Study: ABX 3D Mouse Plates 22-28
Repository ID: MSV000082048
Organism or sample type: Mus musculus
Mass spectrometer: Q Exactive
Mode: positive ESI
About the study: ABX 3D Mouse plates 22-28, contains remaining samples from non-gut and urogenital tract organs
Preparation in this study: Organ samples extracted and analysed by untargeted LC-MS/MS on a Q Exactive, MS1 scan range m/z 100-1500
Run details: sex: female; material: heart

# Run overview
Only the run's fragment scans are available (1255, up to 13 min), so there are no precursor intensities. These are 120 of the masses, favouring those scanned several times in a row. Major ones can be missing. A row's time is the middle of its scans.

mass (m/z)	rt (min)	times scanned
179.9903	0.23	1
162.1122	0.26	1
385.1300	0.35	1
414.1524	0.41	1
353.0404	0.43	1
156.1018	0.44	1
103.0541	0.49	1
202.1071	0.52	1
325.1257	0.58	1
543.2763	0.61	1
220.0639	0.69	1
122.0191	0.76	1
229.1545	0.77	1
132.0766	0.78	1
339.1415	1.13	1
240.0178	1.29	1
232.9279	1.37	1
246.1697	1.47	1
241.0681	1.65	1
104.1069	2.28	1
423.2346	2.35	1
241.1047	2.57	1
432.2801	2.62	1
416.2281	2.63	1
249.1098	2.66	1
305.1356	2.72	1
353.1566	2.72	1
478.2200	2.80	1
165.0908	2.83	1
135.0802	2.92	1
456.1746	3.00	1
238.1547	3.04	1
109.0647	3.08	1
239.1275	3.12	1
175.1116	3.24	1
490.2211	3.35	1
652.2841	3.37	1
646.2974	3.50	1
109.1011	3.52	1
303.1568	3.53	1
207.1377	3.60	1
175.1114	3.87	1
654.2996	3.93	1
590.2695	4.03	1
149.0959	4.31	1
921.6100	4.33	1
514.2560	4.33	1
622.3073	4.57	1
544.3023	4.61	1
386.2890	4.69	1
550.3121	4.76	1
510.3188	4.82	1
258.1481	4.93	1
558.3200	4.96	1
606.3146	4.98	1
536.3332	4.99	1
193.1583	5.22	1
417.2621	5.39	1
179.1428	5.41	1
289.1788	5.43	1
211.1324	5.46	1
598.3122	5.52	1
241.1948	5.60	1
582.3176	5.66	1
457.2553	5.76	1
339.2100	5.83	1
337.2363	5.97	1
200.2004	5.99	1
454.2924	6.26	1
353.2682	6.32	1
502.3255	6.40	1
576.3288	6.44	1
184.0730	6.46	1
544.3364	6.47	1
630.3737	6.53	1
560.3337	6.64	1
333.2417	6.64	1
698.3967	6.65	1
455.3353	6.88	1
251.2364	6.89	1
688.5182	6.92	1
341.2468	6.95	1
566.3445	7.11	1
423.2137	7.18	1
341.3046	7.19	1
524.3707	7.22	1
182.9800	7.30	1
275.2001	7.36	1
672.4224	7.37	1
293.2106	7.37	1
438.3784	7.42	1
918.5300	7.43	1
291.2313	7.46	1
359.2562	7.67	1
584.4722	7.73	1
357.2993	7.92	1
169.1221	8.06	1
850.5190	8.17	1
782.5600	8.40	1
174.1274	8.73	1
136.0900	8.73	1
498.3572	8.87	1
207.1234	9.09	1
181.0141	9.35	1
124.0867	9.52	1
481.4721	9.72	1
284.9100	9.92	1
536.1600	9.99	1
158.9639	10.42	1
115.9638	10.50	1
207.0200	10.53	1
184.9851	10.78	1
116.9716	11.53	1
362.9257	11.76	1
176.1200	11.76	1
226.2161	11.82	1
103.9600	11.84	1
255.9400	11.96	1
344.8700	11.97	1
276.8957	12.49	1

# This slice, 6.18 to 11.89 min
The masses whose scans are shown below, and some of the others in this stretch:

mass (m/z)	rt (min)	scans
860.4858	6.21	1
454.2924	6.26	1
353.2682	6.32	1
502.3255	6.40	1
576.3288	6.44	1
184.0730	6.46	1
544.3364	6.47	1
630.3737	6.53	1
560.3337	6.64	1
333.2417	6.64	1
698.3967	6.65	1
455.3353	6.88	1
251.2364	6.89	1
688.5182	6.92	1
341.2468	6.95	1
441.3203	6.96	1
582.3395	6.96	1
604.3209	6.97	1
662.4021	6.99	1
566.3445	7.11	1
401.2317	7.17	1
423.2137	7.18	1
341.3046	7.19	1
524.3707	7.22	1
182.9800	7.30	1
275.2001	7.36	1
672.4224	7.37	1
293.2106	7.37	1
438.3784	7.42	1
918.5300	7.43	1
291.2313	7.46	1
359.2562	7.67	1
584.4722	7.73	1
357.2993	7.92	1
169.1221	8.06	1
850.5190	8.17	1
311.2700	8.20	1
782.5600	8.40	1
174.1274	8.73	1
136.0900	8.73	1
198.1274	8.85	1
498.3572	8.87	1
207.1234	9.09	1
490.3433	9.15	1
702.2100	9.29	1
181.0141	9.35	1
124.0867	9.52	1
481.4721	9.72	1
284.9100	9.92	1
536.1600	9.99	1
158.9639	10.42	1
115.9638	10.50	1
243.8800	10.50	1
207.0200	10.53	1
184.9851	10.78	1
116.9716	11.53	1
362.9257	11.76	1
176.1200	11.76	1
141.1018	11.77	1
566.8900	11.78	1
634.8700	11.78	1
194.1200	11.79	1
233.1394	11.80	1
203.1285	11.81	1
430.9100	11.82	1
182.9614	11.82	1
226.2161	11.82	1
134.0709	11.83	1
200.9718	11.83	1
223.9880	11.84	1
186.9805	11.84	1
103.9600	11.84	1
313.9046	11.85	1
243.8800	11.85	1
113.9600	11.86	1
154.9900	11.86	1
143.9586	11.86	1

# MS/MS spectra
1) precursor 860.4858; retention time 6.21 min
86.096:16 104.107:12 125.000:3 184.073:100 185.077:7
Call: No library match. No confident formula. Small ions: 104.107 C5H14NO+, 86.096 C5H12N+.

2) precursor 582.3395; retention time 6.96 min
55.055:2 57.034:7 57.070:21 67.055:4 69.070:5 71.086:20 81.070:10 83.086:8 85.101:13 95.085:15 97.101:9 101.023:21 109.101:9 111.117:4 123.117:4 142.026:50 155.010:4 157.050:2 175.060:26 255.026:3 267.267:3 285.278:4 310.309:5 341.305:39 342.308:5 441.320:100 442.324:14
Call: Tentatively the lipid PE 22:1;O2 (C27H52NO10P, [M+H]+). Confidence 0.89.
Fragment ions: 441.320: C25H45O6+ | 341.305: C21H41O3+ | 310.309: C20H40NO+ | 175.060: C7H11O5+ | 155.010: C3H8O5P+ | 142.026: C2H9NO4P+ | 109.101: C8H13+ | 101.023: C4H5O3+ | 97.101: C7H13+ | 95.085: C7H11+ | 85.101: C6H13+ | 83.086: C6H11+ | 81.070: C6H9+ | 71.086: C5H11+ | 69.070: C5H9+ | 67.055: C5H7+ | 57.070: C4H9+ | 57.034: C3H5O+

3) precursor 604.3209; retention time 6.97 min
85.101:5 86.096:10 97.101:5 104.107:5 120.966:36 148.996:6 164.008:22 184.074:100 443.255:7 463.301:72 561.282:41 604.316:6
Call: Comes out with scan 2, and together they fit one molecule, C27H52NO10P, as [M+H]+ there and [M+Na]+ here. The ion is then C27H52NNaO10P+.
Fragment ions: 604.316: C27H52NNaO10P+ precursor | 463.301: C25H44NaO6+ | 443.255: C23H40O6P+ | 164.008: C2H8NNaO4P+ | 104.107: C5H14NO+ | 97.101: C7H13+ | 86.096: C5H12N+ | 85.101: C6H13+

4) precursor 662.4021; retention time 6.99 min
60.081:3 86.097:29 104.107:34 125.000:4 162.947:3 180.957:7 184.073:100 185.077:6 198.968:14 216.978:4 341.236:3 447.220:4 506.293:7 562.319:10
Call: Probably PS 27:2, C33H60NO10P, as [M+H]+. Confidence 0.82.
Fragment ions: 184.073: C5H15NO4P+ | 125.000: C2H6O4P+ | 104.107: C5H14NO+ | 86.097: C5H12N+

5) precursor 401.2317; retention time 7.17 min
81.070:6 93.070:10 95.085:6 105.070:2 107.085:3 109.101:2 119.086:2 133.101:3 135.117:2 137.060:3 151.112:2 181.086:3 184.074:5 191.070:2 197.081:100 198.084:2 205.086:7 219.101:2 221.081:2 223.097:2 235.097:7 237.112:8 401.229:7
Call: Tentative composition C24H33O5+. Confidence 0.77.
Fragment ions: 401.229: C24H33O5+ precursor | 237.112: C13H17O4+ | 235.097: C13H15O4+ | 205.086: C12H13O3+ | 197.081: C10H13O4+ | 95.085: C7H11+ | 93.070: C7H9+ | 81.070: C6H9+

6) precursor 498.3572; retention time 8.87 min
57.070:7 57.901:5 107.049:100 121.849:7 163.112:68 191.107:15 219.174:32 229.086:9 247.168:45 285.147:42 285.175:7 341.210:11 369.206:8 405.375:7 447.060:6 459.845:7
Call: Composition C31H48NO4+; not identified further. Confidence 0.98.
Fragment ions: 369.206: C23H29O4+ | 341.210: C22H29O3+ | 285.147: C18H21O3+ | 247.168: C16H23O2+ | 229.086: C14H13O3+ | 219.174: C15H23O+ | 191.107: C12H15O2+ | 163.112: C11H15O+ | 107.049: C7H7O+ | 57.070: C4H9+

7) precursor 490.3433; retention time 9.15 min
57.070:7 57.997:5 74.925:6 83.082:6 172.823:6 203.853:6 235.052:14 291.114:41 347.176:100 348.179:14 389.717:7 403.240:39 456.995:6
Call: Composition C29H49NO3P+; not identified further. This ion alone may not settle the call. Confidence 0.90.
Fragment ions: 403.240: C24H36O3P+ (C5H13N lost) | 347.176: C20H28O3P+ | 291.114: C16H20O3P+ | 235.052: C12H12O3P+ | 57.070: C4H9+

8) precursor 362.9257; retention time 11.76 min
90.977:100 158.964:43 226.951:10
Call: Reads as salt cluster ion. Confidence 0.94.

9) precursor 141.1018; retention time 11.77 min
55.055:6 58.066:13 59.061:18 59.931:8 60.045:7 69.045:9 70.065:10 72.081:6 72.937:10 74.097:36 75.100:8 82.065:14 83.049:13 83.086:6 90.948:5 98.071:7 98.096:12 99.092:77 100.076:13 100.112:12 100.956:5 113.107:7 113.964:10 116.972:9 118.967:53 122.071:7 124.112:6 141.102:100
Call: C7H13N2O+; most likely C7H12N2O as [M+H]+. No structure assigned. Confidence 0.89.
Fragment ions: 141.102: C7H13N2O+ precursor | 113.107: C6H13N2+ (CO lost) | 100.076: C5H10NO+ (C2H3N lost) | 99.092: C5H11N2+ (C2H2O lost) | 98.096: C6H12N+ (HNCO lost) | 83.086: C6H11+ (CH2N2O lost) | 83.049: C5H7O+ (C2H6N2 lost) | 82.065: C5H8N+ (C2H5NO lost) | 74.097: C4H12N+ (C3HNO lost) | 72.081: C4H10N+ (C3H3NO lost) | 70.065: C4H8N+ (C3H5NO lost) | 69.045: C3H5N2+ (C4H8O lost) | 60.045: C2H6NO+ (C5H7N lost) | 59.061: C2H7N2+ (C5H6O lost) | 58.066: C3H8N+ (C4H5NO lost) | 55.055: C4H7+ (C3H6N2O lost)

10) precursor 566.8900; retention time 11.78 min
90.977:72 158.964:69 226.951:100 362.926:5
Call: Reads as salt cluster ion. Confidence 0.80.

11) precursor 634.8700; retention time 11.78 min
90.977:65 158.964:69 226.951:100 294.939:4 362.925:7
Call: Reads as inorganic or metal-containing ion. Confidence 0.80.

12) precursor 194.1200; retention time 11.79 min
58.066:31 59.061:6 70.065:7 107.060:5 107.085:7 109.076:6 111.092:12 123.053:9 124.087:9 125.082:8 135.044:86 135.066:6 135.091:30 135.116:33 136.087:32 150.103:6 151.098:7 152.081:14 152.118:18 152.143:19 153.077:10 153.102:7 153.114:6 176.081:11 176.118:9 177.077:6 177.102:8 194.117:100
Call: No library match. No confident formula. Small ions: 58.066 C3H8N+.

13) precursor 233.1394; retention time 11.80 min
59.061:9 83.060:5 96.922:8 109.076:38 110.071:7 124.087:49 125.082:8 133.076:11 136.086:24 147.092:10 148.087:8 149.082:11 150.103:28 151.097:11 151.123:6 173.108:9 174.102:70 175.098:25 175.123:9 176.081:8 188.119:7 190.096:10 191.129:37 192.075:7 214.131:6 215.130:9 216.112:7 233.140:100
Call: Tentative composition C12H17N4O+. Confidence 0.78.
Fragment ions: 233.140: C12H17N4O+ precursor | 216.112: C12H14N3O+ (NH3 lost) | 191.129: C10H15N4+ (C2H2O lost) | 176.081: C9H10N3O+ (C3H7N lost) | 175.123: C11H15N2+ (CH2N2O lost) | 175.098: C9H11N4+ (C3H6O lost) | 174.102: C10H12N3+ (C2H5NO lost) | 173.108: C11H13N2+ (CH4N2O lost) | 151.123: C9H15N2+ (C3H2N2O lost) | 151.097: C7H11N4+ (C5H6O lost) | 150.103: C8H12N3+ (C4H5NO lost) | 149.082: C7H9N4+ (C5H8O lost) | 148.087: C8H10N3+ (C4H7NO lost) | 147.092: C9H11N2+ (C3H6N2O lost) | 136.086: C7H10N3+ (C5H7NO lost) | 133.076: C8H9N2+ | 125.082: C5H9N4+ | 124.087: C6H10N3+ | 110.071: C5H8N3+ | 109.076: C6H9N2+ | 83.060: C4H7N2+ | 59.061: C2H7N2+

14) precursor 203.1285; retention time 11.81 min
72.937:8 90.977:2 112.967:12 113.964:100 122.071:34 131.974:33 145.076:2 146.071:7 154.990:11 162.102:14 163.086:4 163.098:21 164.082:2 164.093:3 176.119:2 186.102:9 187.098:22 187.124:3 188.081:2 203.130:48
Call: Tentative composition C11H15N4+. A better scan would help confirm this. Much of the strong signal is not assigned to this ion.

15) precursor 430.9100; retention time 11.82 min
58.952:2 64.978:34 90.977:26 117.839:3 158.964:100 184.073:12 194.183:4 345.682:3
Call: Reads as salt cluster ion. Confidence 0.80.

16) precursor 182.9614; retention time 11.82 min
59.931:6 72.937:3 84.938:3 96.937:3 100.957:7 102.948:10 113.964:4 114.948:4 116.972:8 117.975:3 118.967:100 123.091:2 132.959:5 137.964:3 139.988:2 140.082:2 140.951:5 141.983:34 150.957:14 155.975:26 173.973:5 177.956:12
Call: Reads as inorganic or metal-containing ion. Confidence 0.80.

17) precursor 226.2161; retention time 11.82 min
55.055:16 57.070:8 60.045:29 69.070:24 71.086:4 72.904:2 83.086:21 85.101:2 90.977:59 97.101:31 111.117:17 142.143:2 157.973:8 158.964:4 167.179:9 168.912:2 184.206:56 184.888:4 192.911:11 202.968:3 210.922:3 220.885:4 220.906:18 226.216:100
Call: Composition C14H28NO+; not identified further. Confidence 1.00.
Fragment ions: 226.216: C14H28NO+ precursor | 184.206: C12H26N+ (C2H2O lost) | 167.179: C12H23+ (C2H5NO lost) | 111.117: C8H15+ | 97.101: C7H13+ | 83.086: C6H11+ | 71.086: C5H11+ | 69.070: C5H9+ | 60.045: C2H6NO+ | 57.070: C4H9+ | 55.055: C4H7+

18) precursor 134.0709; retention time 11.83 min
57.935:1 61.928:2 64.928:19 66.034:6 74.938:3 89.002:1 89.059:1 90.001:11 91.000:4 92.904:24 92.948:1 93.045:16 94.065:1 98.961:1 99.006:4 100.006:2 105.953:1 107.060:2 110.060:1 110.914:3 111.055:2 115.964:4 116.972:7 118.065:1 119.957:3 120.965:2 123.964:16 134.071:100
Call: Tentative composition C7H8N3+. May be an in-source fragment.

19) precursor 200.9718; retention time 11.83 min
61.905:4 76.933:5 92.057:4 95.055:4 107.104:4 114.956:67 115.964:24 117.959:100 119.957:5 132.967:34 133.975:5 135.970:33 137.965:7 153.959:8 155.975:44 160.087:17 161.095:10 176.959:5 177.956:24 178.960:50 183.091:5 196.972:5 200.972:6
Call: Reads as inorganic or metal-containing ion. Confidence 0.80.

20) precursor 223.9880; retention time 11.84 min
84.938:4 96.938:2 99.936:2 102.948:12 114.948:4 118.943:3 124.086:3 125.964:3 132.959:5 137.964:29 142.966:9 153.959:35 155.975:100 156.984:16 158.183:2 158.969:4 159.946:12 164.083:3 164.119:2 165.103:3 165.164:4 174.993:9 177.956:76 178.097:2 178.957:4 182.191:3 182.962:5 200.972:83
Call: Reads as inorganic or metal-containing ion. Confidence 0.80.

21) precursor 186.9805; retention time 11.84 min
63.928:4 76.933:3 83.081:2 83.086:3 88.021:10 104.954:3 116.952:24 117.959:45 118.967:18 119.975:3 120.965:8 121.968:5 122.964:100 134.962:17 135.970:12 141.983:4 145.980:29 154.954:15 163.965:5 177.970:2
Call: Reads as inorganic or metal-containing ion. Confidence 0.80.

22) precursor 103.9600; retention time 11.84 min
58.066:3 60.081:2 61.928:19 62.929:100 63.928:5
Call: Reads as inorganic or metal-containing ion. Confidence 0.80.

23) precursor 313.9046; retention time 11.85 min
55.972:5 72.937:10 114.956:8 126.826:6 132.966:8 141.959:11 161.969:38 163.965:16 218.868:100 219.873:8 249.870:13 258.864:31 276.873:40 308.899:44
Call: Reads as inorganic or metal-containing ion. Confidence 0.80.

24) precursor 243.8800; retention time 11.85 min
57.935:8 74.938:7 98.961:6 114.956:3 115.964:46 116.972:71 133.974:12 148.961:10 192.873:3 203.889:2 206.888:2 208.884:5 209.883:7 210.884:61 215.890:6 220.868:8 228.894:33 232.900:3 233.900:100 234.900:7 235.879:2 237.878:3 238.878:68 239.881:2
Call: Reads as inorganic or metal-containing ion. Confidence 0.80.

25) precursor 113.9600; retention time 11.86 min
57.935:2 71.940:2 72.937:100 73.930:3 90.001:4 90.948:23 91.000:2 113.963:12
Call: Reads as inorganic or metal-containing ion. Confidence 0.80.

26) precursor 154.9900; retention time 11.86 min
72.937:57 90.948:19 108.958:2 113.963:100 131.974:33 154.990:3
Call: Reads as inorganic or metal-containing ion. Confidence 0.80.

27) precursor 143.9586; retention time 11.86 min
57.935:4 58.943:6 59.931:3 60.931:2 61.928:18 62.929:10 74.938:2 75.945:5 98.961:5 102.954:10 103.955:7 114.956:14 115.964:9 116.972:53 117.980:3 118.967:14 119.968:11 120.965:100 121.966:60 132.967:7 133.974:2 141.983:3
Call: Reads as inorganic or metal-containing ion. Confidence 0.80.

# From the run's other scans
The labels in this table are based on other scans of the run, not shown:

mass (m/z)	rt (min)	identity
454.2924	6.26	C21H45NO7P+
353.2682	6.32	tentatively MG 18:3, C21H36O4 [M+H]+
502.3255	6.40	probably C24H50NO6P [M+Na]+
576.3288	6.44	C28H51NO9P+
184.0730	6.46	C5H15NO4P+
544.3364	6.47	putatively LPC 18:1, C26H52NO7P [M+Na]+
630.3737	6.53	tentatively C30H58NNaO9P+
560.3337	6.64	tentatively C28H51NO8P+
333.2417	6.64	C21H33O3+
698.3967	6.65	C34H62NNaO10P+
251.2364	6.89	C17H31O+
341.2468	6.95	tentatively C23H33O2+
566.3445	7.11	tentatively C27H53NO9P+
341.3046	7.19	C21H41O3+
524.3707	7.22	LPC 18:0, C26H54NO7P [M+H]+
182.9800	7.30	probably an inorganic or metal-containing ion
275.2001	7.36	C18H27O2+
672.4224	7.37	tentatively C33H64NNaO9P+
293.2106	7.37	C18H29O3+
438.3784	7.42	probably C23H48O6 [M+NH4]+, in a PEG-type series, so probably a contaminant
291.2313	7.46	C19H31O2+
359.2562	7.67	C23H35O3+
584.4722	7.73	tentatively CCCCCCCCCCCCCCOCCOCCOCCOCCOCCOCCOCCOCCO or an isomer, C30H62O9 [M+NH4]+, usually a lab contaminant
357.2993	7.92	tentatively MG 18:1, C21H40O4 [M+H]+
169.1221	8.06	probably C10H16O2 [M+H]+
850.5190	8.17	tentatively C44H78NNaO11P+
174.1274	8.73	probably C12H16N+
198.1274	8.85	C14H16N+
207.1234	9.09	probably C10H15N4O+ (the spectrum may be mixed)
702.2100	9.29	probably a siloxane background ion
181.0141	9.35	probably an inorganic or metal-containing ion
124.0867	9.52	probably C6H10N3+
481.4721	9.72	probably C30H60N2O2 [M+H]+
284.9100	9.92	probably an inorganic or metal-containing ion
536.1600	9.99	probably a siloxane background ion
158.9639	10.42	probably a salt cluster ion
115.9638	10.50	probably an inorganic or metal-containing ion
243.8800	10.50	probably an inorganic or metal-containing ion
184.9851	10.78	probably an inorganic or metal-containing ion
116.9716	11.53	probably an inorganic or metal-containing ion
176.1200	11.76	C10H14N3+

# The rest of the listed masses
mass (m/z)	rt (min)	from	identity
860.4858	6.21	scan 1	unlabelled
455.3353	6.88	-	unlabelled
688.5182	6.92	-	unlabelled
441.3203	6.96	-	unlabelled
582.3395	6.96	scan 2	tentatively PE 22:1;O2, C27H52NO10P [M+H]+
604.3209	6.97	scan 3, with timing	probably [M+Na]+ of the molecule that gives 582.3395 (tentatively PE 22:1;O2)
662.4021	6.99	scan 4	likely PS 27:2, C33H60NO10P [M+H]+
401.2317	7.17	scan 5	tentatively C24H33O5+
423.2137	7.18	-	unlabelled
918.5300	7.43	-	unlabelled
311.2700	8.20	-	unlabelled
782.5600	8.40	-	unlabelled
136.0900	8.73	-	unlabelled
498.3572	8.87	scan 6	C31H48NO4+
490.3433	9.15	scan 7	probably C29H49NO3P+
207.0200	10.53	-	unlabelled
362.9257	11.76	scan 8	probably a salt cluster ion
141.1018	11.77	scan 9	probably C7H12N2O [M+H]+
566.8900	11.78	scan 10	probably a salt cluster ion
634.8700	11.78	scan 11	probably an inorganic or metal-containing ion
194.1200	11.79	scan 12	unlabelled
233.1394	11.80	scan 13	tentatively C12H17N4O+
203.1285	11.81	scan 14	tentatively C11H15N4+ (the spectrum may be mixed)
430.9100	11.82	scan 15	probably a salt cluster ion
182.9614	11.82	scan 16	probably an inorganic or metal-containing ion
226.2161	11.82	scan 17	C14H28NO+
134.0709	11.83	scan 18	tentatively C7H8N3+
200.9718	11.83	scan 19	probably an inorganic or metal-containing ion
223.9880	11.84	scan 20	probably an inorganic or metal-containing ion
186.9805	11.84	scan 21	probably an inorganic or metal-containing ion
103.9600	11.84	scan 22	probably an inorganic or metal-containing ion
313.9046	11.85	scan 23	probably an inorganic or metal-containing ion
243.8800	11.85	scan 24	probably an inorganic or metal-containing ion
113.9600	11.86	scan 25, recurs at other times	probably an inorganic or metal-containing ion (perhaps background, or a peak's tail)
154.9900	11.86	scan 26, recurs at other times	probably an inorganic or metal-containing ion (perhaps background, or a peak's tail)
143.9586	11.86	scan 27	probably an inorganic or metal-containing ion

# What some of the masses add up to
- At 6.96 min, 2 masses probably come from one molecule, tentatively PE 22:1;O2 (C27H52NO10P): 582.3395 [M+H]+ and 604.3209 [M+Na]+.